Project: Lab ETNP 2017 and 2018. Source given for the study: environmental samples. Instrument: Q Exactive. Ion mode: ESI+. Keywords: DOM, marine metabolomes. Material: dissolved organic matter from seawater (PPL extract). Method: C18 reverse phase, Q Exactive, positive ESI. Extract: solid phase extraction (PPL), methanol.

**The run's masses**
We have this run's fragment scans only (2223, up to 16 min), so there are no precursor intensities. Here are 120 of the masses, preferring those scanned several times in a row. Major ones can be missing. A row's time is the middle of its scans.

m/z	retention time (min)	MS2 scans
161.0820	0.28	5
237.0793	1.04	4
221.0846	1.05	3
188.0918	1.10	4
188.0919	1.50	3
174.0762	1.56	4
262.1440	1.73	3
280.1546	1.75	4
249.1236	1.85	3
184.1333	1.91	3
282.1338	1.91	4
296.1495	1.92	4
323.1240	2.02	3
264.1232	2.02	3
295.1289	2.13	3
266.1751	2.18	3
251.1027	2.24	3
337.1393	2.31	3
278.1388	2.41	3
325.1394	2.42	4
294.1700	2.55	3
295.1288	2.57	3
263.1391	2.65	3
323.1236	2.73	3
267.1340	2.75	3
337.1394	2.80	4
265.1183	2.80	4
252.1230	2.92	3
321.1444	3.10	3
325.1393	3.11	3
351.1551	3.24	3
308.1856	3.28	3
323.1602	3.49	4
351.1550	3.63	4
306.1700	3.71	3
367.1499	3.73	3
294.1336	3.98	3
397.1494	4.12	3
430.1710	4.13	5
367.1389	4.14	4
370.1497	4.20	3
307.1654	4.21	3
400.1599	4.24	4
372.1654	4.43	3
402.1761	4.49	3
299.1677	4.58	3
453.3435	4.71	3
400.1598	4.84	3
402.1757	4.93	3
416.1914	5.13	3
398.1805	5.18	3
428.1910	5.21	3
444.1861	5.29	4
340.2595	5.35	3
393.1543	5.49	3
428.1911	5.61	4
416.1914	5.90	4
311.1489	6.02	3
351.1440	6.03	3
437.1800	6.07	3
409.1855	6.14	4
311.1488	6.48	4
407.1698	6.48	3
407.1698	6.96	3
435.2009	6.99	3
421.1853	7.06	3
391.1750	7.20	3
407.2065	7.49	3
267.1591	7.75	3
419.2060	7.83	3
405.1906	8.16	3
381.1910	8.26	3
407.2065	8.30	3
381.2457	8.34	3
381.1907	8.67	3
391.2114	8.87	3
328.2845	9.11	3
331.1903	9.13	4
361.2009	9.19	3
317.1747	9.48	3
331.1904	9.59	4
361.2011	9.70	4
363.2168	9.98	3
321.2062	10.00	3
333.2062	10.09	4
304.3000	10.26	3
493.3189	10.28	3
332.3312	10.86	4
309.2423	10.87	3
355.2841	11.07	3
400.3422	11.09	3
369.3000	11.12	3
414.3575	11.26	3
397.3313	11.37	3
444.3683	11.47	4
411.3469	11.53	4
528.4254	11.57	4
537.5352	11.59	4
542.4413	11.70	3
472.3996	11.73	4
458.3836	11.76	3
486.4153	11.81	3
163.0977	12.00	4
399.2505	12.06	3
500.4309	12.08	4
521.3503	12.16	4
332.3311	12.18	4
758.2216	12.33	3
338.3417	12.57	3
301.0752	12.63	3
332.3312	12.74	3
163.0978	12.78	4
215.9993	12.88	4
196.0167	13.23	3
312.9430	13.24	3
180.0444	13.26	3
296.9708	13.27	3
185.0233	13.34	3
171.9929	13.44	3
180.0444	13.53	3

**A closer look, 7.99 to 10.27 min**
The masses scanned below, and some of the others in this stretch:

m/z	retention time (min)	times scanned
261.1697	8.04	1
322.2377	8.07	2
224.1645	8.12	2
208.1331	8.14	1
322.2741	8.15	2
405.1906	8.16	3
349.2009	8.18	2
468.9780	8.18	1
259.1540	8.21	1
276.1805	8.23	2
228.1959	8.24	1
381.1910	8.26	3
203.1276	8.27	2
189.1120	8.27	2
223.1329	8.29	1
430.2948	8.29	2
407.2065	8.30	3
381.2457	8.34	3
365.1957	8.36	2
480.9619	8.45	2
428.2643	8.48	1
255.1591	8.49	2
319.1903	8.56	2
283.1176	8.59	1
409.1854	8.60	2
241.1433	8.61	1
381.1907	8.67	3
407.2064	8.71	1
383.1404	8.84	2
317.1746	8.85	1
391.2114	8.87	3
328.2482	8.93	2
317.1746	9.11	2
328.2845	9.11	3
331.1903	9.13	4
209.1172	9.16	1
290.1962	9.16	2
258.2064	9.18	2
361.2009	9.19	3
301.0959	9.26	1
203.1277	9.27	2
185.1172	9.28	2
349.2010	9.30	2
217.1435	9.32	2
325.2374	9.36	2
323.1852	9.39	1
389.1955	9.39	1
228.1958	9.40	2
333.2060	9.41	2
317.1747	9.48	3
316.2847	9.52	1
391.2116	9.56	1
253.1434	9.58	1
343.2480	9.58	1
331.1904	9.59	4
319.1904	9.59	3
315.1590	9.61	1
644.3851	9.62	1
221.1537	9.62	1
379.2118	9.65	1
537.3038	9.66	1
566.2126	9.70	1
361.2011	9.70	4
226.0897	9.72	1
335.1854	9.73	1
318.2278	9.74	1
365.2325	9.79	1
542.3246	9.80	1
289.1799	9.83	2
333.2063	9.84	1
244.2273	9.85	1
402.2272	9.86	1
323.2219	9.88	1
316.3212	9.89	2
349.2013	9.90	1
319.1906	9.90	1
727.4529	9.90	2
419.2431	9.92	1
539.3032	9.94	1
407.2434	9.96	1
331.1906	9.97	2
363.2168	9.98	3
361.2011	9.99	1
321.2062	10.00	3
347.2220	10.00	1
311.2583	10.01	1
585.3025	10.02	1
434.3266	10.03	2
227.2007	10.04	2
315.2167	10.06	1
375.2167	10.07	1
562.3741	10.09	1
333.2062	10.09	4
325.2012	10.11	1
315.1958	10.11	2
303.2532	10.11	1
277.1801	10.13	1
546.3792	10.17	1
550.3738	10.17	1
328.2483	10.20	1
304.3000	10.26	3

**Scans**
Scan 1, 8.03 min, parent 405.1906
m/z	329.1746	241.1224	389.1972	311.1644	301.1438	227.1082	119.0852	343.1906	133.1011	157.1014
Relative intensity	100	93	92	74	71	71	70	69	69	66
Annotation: Ion C22H29O7+, likely [M+H]+ of C22H28O7; structure open.
Peak formulas, by exact mass: 119.0852 = C9H11+; 133.1011 = C10H13+; 157.1014 = C12H13+; 241.1224 = C16H17O2+; 301.1438 = C18H21O4+; 311.1644 = C20H23O3+; 329.1746 = C20H25O4+; 343.1906 = C21H27O4+

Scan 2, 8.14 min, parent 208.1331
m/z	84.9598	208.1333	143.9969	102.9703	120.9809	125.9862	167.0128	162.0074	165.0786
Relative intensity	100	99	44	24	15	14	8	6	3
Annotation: Ion formula probably C12H18NO2+. Some main peaks are unassigned, so the spectrum may be mixed.

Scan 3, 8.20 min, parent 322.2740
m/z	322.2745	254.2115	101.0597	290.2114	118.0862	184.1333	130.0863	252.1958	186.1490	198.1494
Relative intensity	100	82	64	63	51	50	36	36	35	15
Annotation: Ion C20H36NO2+, likely [M+H]+ of C20H35NO2; structure open.
Peak formulas, by exact mass: 101.0597 = C5H9O2+; 118.0862 = C5H12NO2+; 130.0863 = C6H12NO2+; 184.1333 = C10H18NO2+; 186.1490 = C10H20NO2+; 198.1494 = C11H20NO2+; 252.1958 = C15H26NO2+; 254.2115 = C15H28NO2+; 322.2745 = C20H36NO2+ precursor

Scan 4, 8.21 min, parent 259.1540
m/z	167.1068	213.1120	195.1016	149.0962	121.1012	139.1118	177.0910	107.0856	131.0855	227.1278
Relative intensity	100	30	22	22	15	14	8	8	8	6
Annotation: Tentatively dimethyl 4-oxoundecanedioate, COC(=O)CCCCCCC(=O)CCC(=O)OC or a related isomer (C13H22O5, [M+H]+).
Peak formulas, by exact mass: 107.0856 = C8H11+; 121.1012 = C9H13+; 131.0855 = C10H11+; 139.1118 = C9H15O+; 149.0962 = C10H13O+; 167.1068 = C10H15O2+; 177.0910 = C11H13O2+; 195.1016 = C11H15O3+; 213.1120 = C11H17O4+; 227.1278 = C12H19O4+
Possible structures for C13H22O5 [M+H]+ (probability): 14% dimethyl 4-oxoundecanedioate, COC(=O)CCCCCCC(=O)CCC(=O)OC; 86% none of these

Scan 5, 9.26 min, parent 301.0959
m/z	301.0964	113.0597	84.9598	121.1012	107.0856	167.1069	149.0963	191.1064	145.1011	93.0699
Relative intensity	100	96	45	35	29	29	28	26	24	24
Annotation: Low-mass fragments fit 167.1069 C10H15O2+, 149.0963 C10H13O+, 145.1011 C11H13+, 121.1012 C9H13+, 113.0597 C6H9O2+, 107.0856 C8H11+, 93.0699 C7H9+.

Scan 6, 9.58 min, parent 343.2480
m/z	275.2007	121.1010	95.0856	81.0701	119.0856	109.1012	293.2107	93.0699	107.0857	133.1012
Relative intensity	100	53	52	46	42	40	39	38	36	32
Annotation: Ion C19H35O5+, likely [M+H]+ of C19H34O5; structure open.
Peak formulas, by exact mass: 81.0701 = C6H9+; 93.0699 = C7H9+; 95.0856 = C7H11+; 107.0857 = C8H11+; 109.1012 = C8H13+; 119.0856 = C9H11+; 121.1010 = C9H13+; 133.1012 = C10H13+; 275.2007 = C18H27O2+; 293.2107 = C18H29O3+

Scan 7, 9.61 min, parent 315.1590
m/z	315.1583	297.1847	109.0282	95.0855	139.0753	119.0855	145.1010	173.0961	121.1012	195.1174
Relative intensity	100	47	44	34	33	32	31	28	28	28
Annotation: The ion is C19H23O4+.
Peak formulas, by exact mass: 95.0855 = C7H11+; 109.0282 = C6H5O2+; 119.0855 = C9H11+; 121.1012 = C9H13+; 139.0753 = C8H11O2+; 145.1010 = C11H13+; 173.0961 = C12H13O+; 195.1174 = C15H15+; 315.1583 = C19H23O4+ precursor

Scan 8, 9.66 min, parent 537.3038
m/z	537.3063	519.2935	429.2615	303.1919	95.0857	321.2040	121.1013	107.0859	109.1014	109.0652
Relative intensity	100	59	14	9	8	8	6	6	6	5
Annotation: Ion C27H46NaO9+, likely [M+Na]+ of C27H46O9; structure open.
Peak formulas, by exact mass: 95.0857 = C7H11+; 107.0859 = C8H11+; 109.0652 = C7H9O+; 109.1014 = C8H13+; 121.1013 = C9H13+; 321.2040 = C17H30NaO4+; 429.2615 = C24H38NaO5+; 519.2935 = C27H44NaO8+; 537.3063 = C27H46NaO9+ precursor

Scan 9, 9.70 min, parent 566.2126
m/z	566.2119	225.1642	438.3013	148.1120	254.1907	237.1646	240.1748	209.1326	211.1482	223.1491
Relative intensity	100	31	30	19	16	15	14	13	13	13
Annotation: Low-mass fragments fit 148.1120 C10H14N+.

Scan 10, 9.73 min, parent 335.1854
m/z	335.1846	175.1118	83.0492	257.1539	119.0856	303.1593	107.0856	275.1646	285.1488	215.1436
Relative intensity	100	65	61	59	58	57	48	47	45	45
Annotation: The ion is C19H27O5+.
Peak formulas, by exact mass: 83.0492 = C5H7O+; 107.0856 = C8H11+; 119.0856 = C9H11+; 175.1118 = C12H15O+; 215.1436 = C15H19O+; 257.1539 = C17H21O2+; 275.1646 = C17H23O3+; 285.1488 = C18H21O3+; 303.1593 = C18H23O4+; 335.1846 = C19H27O5+ precursor

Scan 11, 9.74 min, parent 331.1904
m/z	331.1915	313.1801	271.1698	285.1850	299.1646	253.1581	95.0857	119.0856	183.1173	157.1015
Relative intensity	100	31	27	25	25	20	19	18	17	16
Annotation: The ion is C20H27O4+.
Peak formulas, by exact mass: 95.0857 = C7H11+; 119.0856 = C9H11+; 157.1015 = C12H13+; 183.1173 = C14H15+; 253.1581 = C18H21O+; 271.1698 = C18H23O2+; 285.1850 = C19H25O2+; 299.1646 = C19H23O3+; 313.1801 = C20H25O3+; 331.1915 = C20H27O4+ precursor

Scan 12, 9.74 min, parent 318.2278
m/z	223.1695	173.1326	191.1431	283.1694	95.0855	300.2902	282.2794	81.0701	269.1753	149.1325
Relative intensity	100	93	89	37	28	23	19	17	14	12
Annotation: Ion C16H32NO5+, likely [M+NH4]+ of C16H28O5; structure open.
Peak formulas, by exact mass: 81.0701 = C6H9+; 95.0855 = C7H11+; 149.1325 = C11H17+; 173.1326 = C13H17+; 191.1431 = C13H19O+; 223.1695 = C14H23O2+; 269.1753 = C15H25O4+

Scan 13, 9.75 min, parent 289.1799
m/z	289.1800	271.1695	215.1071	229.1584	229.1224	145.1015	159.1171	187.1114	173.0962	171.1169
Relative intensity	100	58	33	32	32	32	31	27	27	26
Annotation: The ion is C18H25O3+.
Peak formulas, by exact mass: 145.1015 = C11H13+; 159.1171 = C12H15+; 171.1169 = C13H15+; 173.0962 = C12H13O+; 187.1114 = C13H15O+; 215.1071 = C14H15O2+; 229.1224 = C15H17O2+; 229.1584 = C16H21O+; 271.1695 = C18H23O2+; 289.1800 = C18H25O3+ precursor

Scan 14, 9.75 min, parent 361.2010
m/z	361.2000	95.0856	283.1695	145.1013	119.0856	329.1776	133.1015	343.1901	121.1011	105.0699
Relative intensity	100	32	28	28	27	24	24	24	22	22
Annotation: The ion is C21H29O5+.
Peak formulas, by exact mass: 95.0856 = C7H11+; 105.0699 = C8H9+; 119.0856 = C9H11+; 121.1011 = C9H13+; 133.1015 = C10H13+; 145.1013 = C11H13+; 283.1695 = C19H23O2+; 343.1901 = C21H27O4+; 361.2000 = C21H29O5+ precursor

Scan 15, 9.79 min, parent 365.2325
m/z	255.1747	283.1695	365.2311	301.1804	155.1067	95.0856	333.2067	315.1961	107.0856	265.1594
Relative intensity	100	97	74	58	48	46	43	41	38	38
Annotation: The ion is C21H33O5+.
Peak formulas, by exact mass: 95.0856 = C7H11+; 107.0856 = C8H11+; 155.1067 = C9H15O2+; 255.1747 = C18H23O+; 265.1594 = C19H21O+; 283.1695 = C19H23O2+; 301.1804 = C19H25O3+; 315.1961 = C20H27O3+; 333.2067 = C20H29O4+; 365.2311 = C21H33O5+ precursor

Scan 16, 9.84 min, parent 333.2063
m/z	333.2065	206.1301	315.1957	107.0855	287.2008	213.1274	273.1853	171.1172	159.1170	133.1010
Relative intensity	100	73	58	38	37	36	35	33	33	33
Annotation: The ion is C20H29O4+.
Peak formulas, by exact mass: 107.0855 = C8H11+; 133.1010 = C10H13+; 159.1170 = C12H15+; 171.1172 = C13H15+; 206.1301 = C13H18O2+•; 213.1274 = C15H17O+; 273.1853 = C18H25O2+; 287.2008 = C19H27O2+; 315.1957 = C20H27O3+; 333.2065 = C20H29O4+ precursor

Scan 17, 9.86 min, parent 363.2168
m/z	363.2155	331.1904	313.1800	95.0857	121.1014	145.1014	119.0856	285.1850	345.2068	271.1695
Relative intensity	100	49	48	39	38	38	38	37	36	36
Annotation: The ion is C21H31O5+.
Peak formulas, by exact mass: 95.0857 = C7H11+; 119.0856 = C9H11+; 121.1014 = C9H13+; 145.1014 = C11H13+; 271.1695 = C18H23O2+; 285.1850 = C19H25O2+; 313.1800 = C20H25O3+; 331.1904 = C20H27O4+; 345.2068 = C21H29O4+; 363.2155 = C21H31O5+ precursor

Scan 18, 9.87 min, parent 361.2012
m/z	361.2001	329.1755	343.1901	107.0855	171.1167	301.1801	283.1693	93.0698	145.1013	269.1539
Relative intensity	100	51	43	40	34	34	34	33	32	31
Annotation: The ion is C21H29O5+.
Peak formulas, by exact mass: 93.0698 = C7H9+; 107.0855 = C8H11+; 145.1013 = C11H13+; 171.1167 = C13H15+; 269.1539 = C18H21O2+; 283.1693 = C19H23O2+; 301.1801 = C19H25O3+; 329.1755 = C20H25O4+; 343.1901 = C21H27O4+; 361.2001 = C21H29O5+ precursor

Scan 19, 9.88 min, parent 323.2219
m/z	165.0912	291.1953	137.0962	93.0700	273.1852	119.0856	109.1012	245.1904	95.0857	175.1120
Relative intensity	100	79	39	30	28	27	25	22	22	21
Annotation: A weak lead: FA 18:4;O2 methyl ester, C19H30O4, [M+H]+.
Peak formulas, by exact mass: 93.0700 = C7H9+; 95.0857 = C7H11+; 109.1012 = C8H13+; 119.0856 = C9H11+; 137.0962 = C9H13O+; 165.0912 = C10H13O2+; 175.1120 = C12H15O+; 245.1904 = C17H25O+; 273.1852 = C18H25O2+; 291.1953 = C18H27O3+

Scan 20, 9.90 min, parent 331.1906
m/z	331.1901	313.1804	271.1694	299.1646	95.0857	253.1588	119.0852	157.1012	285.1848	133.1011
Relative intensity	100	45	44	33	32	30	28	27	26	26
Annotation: The ion is C20H27O4+.
Peak formulas, by exact mass: 95.0857 = C7H11+; 119.0852 = C9H11+; 133.1011 = C10H13+; 157.1012 = C12H13+; 253.1588 = C18H21O+; 271.1694 = C18H23O2+; 285.1848 = C19H25O2+; 299.1646 = C19H23O3+; 313.1804 = C20H25O3+; 331.1901 = C20H27O4+ precursor

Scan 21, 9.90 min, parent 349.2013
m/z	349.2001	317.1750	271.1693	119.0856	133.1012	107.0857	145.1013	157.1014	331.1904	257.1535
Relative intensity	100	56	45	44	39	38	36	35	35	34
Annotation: The ion is C20H29O5+.
Peak formulas, by exact mass: 107.0857 = C8H11+; 119.0856 = C9H11+; 133.1012 = C10H13+; 145.1013 = C11H13+; 157.1014 = C12H13+; 257.1535 = C17H21O2+; 271.1693 = C18H23O2+; 317.1750 = C19H25O4+; 331.1904 = C20H27O4+; 349.2001 = C20H29O5+ precursor

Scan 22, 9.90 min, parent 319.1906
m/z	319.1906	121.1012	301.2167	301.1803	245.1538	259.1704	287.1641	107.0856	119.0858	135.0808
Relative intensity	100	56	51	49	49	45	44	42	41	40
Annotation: The ion is C19H27O4+.
Peak formulas, by exact mass: 107.0856 = C8H11+; 119.0858 = C9H11+; 121.1012 = C9H13+; 135.0808 = C9H11O+; 245.1538 = C16H21O2+; 287.1641 = C18H23O3+; 301.1803 = C19H25O3+; 319.1906 = C19H27O4+ precursor

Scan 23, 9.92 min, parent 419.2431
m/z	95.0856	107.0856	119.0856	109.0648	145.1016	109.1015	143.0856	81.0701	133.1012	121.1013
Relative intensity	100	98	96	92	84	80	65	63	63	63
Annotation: The ion is C24H35O6+.
Peak formulas, by exact mass: 81.0701 = C6H9+; 95.0856 = C7H11+; 107.0856 = C8H11+; 109.0648 = C7H9O+; 109.1015 = C8H13+; 119.0856 = C9H11+; 121.1013 = C9H13+; 133.1012 = C10H13+; 143.0856 = C11H11+; 145.1016 = C11H13+

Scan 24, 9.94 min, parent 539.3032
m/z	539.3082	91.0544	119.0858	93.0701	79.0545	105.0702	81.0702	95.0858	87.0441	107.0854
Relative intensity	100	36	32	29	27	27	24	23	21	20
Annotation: Formula candidates: C29H47O7S+ 0.71. The first would be C29H46O7S as [M+H]+. If C29H47O7S+: assigned product ions: 119.0858 C9H11+, 107.0854 C8H11+, 105.0702 C8H9+, 95.0858 C7H11+, 93.0701 C7H9+, 91.0544 C7H7+, 87.0441 C4H7O2+, 81.0702 C6H9+, 79.0545 C6H7+.

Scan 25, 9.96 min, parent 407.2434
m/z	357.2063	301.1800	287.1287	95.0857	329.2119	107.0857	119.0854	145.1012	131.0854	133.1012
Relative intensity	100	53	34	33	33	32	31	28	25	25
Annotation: Ion C23H35O6+, likely [M+H]+ of C23H34O6; structure open.
Peak formulas, by exact mass: 95.0857 = C7H11+; 107.0857 = C8H11+; 119.0854 = C9H11+; 131.0854 = C10H11+; 133.1012 = C10H13+; 145.1012 = C11H13+; 301.1800 = C19H25O3+; 329.2119 = C21H29O3+; 357.2063 = C22H29O4+

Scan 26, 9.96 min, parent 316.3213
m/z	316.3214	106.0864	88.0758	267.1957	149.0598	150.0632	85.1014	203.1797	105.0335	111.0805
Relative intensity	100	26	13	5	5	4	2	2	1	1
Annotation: The ion is C19H42NO2+.
Peak formulas, by exact mass: 85.1014 = C6H13+; 316.3214 = C19H42NO2+ precursor

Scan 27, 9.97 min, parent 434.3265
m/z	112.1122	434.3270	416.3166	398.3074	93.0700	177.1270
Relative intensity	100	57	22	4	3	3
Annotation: The ion is C26H44NO4+. Class: Steroids and steroid derivatives.
Peak formulas, by exact mass: 112.1122 = C7H14N+; 416.3166 = C26H42NO3+; 434.3270 = C26H44NO4+ precursor

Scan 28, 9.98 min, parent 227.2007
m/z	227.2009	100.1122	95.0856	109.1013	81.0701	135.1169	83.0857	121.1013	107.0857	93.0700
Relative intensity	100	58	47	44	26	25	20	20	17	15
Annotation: Ion C14H27O2+, likely [M+H]+ of C14H26O2; structure open.
Peak formulas, by exact mass: 81.0701 = C6H9+; 83.0857 = C6H11+; 93.0700 = C7H9+; 95.0856 = C7H11+; 107.0857 = C8H11+; 109.1013 = C8H13+; 121.1013 = C9H13+; 227.2009 = C14H27O2+ precursor

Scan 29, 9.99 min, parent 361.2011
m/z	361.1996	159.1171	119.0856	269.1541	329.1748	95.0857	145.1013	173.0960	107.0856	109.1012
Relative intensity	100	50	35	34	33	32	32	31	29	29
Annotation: The ion is C21H29O5+.
Peak formulas, by exact mass: 95.0857 = C7H11+; 107.0856 = C8H11+; 109.1012 = C8H13+; 119.0856 = C9H11+; 145.1013 = C11H13+; 159.1171 = C12H15+; 173.0960 = C12H13O+; 269.1541 = C18H21O2+; 329.1748 = C20H25O4+; 361.1996 = C21H29O5+ precursor

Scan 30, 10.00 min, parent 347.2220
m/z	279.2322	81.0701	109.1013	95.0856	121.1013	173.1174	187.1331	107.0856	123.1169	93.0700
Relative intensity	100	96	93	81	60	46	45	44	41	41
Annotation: Ion C21H31O4+, likely [M+H]+ of C21H30O4; structure open. A better scan would help confirm this.
Peak formulas, by exact mass: 81.0701 = C6H9+; 93.0700 = C7H9+; 95.0856 = C7H11+; 107.0856 = C8H11+; 109.1013 = C8H13+; 121.1013 = C9H13+; 123.1169 = C9H15+; 173.1174 = C9H17O3+; 187.1331 = C10H19O3+

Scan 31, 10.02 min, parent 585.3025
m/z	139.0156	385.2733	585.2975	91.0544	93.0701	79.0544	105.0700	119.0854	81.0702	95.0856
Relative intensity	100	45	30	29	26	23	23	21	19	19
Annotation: Low-mass fragments fit 119.0854 C9H11+, 105.0700 C8H9+, 95.0856 C7H11+, 93.0701 C7H9+, 91.0544 C7H7+, 81.0702 C6H9+, 79.0544 C6H7+. Formula candidates: C26H50O12P+ 0.45; C31H46NaO9+ 0.11.

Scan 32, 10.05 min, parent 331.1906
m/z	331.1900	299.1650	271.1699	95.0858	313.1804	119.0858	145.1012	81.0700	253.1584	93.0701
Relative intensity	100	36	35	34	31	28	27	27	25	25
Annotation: The ion is C20H27O4+.
Peak formulas, by exact mass: 81.0700 = C6H9+; 93.0701 = C7H9+; 95.0858 = C7H11+; 119.0858 = C9H11+; 145.1012 = C11H13+; 253.1584 = C18H21O+; 271.1699 = C18H23O2+; 299.1650 = C19H23O3+; 313.1804 = C20H25O3+; 331.1900 = C20H27O4+ precursor

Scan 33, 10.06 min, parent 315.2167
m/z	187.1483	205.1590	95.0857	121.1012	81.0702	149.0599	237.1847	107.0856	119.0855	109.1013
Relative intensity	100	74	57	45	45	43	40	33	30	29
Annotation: Ion C17H31O5+, likely [M+H]+ of C17H30O5; structure open.
Peak formulas, by exact mass: 81.0702 = C6H9+; 95.0857 = C7H11+; 107.0856 = C8H11+; 109.1013 = C8H13+; 119.0855 = C9H11+; 121.1012 = C9H13+; 149.0599 = C9H9O2+; 187.1483 = C14H19+; 205.1590 = C14H21O+; 237.1847 = C15H25O2+

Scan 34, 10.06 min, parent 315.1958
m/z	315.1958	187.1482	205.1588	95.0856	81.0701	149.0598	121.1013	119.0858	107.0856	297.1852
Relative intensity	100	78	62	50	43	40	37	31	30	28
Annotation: The ion is C20H27O3+.
Peak formulas, by exact mass: 81.0701 = C6H9+; 95.0856 = C7H11+; 107.0856 = C8H11+; 119.0858 = C9H11+; 121.1013 = C9H13+; 149.0598 = C9H9O2+; 187.1482 = C14H19+; 205.1588 = C14H21O+; 297.1852 = C20H25O2+; 315.1958 = C20H27O3+ precursor

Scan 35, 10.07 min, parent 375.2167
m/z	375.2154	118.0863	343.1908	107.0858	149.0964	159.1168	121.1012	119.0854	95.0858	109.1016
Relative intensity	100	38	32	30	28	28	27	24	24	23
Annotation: The ion is C22H31O5+.
Peak formulas, by exact mass: 95.0858 = C7H11+; 107.0858 = C8H11+; 109.1016 = C8H13+; 119.0854 = C9H11+; 121.1012 = C9H13+; 149.0964 = C10H13O+; 159.1168 = C12H15+; 343.1908 = C21H27O4+; 375.2154 = C22H31O5+ precursor

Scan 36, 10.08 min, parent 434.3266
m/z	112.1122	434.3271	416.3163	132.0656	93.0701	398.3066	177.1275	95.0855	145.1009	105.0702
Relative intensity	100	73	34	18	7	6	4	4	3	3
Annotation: The ion is C26H44NO4+. Class: Steroids and steroid derivatives.
Peak formulas, by exact mass: 93.0701 = C7H9+; 112.1122 = C7H14N+; 132.0656 = C5H10NO3+; 398.3066 = C26H40NO2+; 416.3163 = C26H42NO3+; 434.3271 = C26H44NO4+ precursor

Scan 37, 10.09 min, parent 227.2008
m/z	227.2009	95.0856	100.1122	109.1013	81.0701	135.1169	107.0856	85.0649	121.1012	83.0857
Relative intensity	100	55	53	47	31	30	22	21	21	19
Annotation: Ion C14H27O2+, likely [M+H]+ of C14H26O2; structure open.
Peak formulas, by exact mass: 81.0701 = C6H9+; 83.0857 = C6H11+; 85.0649 = C5H9O+; 95.0856 = C7H11+; 107.0856 = C8H11+; 109.1013 = C8H13+; 121.1012 = C9H13+; 227.2009 = C14H27O2+ precursor

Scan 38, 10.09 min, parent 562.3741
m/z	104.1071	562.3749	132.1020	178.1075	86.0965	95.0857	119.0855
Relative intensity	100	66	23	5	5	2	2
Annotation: Ion formula probably C32H52NO7+.
Peak formulas, by exact mass: 86.0965 = C5H12N+; 104.1071 = C5H14NO+; 132.1020 = C6H14NO2+; 178.1075 = C7H16NO4+; 562.3749 = C32H52NO7+ precursor

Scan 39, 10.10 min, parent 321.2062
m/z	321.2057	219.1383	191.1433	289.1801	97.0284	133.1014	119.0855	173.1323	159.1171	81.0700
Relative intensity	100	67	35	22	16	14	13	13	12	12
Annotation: The ion is C19H29O4+.
Peak formulas, by exact mass: 81.0700 = C6H9+; 97.0284 = C5H5O2+; 119.0855 = C9H11+; 133.1014 = C10H13+; 159.1171 = C12H15+; 173.1323 = C13H17+; 191.1433 = C13H19O+; 219.1383 = C14H19O2+; 289.1801 = C18H25O3+; 321.2057 = C19H29O4+ precursor

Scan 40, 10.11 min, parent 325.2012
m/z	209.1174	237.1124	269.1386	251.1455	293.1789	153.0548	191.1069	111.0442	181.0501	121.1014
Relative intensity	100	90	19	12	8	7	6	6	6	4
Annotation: Ion C18H29O5+, likely [M+H]+ of C18H28O5; structure open.
Peak formulas, by exact mass: 111.0442 = C6H7O2+; 121.1014 = C9H13+; 153.0548 = C8H9O3+; 181.0501 = C9H9O4+; 191.1069 = C12H15O2+; 209.1174 = C12H17O3+; 237.1124 = C13H17O4+; 269.1386 = C14H21O5+

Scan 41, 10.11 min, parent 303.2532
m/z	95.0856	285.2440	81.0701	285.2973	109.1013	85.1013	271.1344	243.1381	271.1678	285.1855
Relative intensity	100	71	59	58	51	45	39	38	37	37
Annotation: The ion is C17H35O4+. A better scan would help confirm this.

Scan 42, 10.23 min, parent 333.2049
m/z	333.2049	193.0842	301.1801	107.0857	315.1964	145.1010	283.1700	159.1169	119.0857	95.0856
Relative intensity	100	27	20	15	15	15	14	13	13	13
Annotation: Ion formula probably C20H29O4+. A better scan would help confirm this.
Peak formulas, by exact mass: 95.0856 = C7H11+; 107.0857 = C8H11+; 119.0857 = C9H11+; 145.1010 = C11H13+; 159.1169 = C12H15+; 283.1700 = C19H23O2+; 301.1801 = C19H25O3+; 315.1964 = C20H27O3+; 333.2049 = C20H29O4+ precursor
Possible structures for C20H28O4 [M+H]+ (probability): 6% COC12CCC3(C)C(CCC4C5(C)CCCC43OC5=O)(C1)C(=O)C2; 4% COC(=O)C1(C)CCCC2(C)C3=CC(=O)OC(C(C)C)C3=CCC12; 3% COC(=O)C1CC(=O)CC2(C)C1CCC13CC(CCC12)C(C)C3=O; 3% Gibberellin A12, C=C1CC23CC1CCC2C1(C)CCCC(C)(C(=O)O)C1C3C(=O)O; 84% none of these

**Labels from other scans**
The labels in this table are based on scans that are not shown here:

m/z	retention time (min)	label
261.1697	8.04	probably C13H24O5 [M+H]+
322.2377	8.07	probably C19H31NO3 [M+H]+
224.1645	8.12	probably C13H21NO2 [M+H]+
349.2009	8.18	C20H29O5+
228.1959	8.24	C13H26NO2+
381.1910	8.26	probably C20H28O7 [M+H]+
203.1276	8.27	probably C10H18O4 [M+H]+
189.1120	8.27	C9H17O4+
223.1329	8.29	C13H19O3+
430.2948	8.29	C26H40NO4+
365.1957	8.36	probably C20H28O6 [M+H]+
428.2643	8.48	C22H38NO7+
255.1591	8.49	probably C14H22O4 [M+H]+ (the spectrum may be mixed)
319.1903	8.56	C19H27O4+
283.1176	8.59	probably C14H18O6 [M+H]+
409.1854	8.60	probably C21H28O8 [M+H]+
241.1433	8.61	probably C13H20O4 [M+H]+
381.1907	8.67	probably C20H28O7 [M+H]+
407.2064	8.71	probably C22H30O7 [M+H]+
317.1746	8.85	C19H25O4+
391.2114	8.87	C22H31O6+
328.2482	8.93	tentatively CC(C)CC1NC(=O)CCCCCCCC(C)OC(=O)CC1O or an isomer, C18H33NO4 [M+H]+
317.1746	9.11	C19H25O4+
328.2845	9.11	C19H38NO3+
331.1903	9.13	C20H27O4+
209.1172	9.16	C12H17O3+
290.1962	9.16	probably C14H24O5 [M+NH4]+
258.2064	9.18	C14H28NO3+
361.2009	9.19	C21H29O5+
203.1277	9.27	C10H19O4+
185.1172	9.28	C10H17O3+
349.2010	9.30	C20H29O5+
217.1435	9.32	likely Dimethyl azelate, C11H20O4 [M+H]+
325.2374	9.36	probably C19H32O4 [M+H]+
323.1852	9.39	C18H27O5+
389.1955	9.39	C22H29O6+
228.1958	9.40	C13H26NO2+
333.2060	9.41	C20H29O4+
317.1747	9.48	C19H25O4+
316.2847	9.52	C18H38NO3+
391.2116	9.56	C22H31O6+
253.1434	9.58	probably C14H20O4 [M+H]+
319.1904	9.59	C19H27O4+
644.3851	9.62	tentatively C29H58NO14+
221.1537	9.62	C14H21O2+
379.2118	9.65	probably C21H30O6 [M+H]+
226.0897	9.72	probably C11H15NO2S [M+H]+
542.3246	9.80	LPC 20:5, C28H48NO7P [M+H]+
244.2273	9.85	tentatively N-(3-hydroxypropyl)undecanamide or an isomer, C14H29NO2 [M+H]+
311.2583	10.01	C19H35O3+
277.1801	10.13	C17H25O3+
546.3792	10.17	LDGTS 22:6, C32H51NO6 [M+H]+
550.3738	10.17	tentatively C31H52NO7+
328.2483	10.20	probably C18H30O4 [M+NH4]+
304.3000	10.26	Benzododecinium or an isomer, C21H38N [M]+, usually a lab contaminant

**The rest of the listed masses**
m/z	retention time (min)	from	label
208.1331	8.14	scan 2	tentatively C12H18NO2+ (the spectrum may be mixed)
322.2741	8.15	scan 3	probably C20H35NO2 [M+H]+
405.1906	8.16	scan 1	probably C22H28O7 [M+H]+
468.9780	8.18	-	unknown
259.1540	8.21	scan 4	tentatively dimethyl 4-oxoundecanedioate or an isomer, C13H22O5 [M+H]+
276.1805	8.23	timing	probably [M+NH4]+ of the molecule that gives 259.1540 (tentatively dimethyl 4-oxoundecanedioate or an isomer)
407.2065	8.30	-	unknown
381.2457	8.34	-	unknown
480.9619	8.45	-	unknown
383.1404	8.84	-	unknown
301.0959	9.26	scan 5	unknown
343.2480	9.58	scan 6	probably C19H34O5 [M+H]+
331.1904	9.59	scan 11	C20H27O4+
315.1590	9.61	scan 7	C19H23O4+
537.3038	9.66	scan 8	probably C27H46O9 [M+Na]+
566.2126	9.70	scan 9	unknown
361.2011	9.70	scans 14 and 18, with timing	probably [M+H-H2O]+ of the molecule that gives 379.2118 (C21H30O6)
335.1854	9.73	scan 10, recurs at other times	C19H27O5+ (perhaps background, or a peak's tail)
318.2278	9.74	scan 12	probably C16H28O5 [M+NH4]+
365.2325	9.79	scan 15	C21H33O5+
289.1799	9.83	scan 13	C18H25O3+
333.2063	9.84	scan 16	C20H29O4+
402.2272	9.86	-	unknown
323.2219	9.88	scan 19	tentatively FA 18:4;O2 methyl ester, C19H30O4 [M+H]+
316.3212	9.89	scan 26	C19H42NO2+
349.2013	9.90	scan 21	C20H29O5+
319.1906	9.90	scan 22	C19H27O4+
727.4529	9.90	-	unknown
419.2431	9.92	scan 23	C24H35O6+
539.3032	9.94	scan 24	unknown
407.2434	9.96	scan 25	probably C23H34O6 [M+H]+
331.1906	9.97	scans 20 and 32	C20H27O4+
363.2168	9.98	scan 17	C21H31O5+
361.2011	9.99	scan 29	C21H29O5+
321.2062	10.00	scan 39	C19H29O4+
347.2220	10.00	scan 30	probably C21H30O4 [M+H]+
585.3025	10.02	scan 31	unknown
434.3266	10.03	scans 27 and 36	C26H44NO4+
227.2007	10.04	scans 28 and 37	probably C14H26O2 [M+H]+
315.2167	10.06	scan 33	probably C17H30O5 [M+H]+
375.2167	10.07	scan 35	C22H31O5+
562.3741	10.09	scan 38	tentatively C32H52NO7+
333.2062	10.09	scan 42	tentatively C20H29O4+
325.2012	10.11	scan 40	probably C18H28O5 [M+H]+
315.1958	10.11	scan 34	C20H27O3+
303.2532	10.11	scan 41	probably C17H35O4+

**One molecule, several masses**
- At 8.21 min, 2 masses probably come from one molecule, tentatively dimethyl 4-oxoundecanedioate or an isomer (C13H22O5): 259.1540 [M+H]+ and 276.1805 [M+NH4]+.
- At 9.65 min, 2 masses probably come from one molecule, C21H30O6: 379.2118 [M+H]+ and 361.2011 [M+H-H2O]+.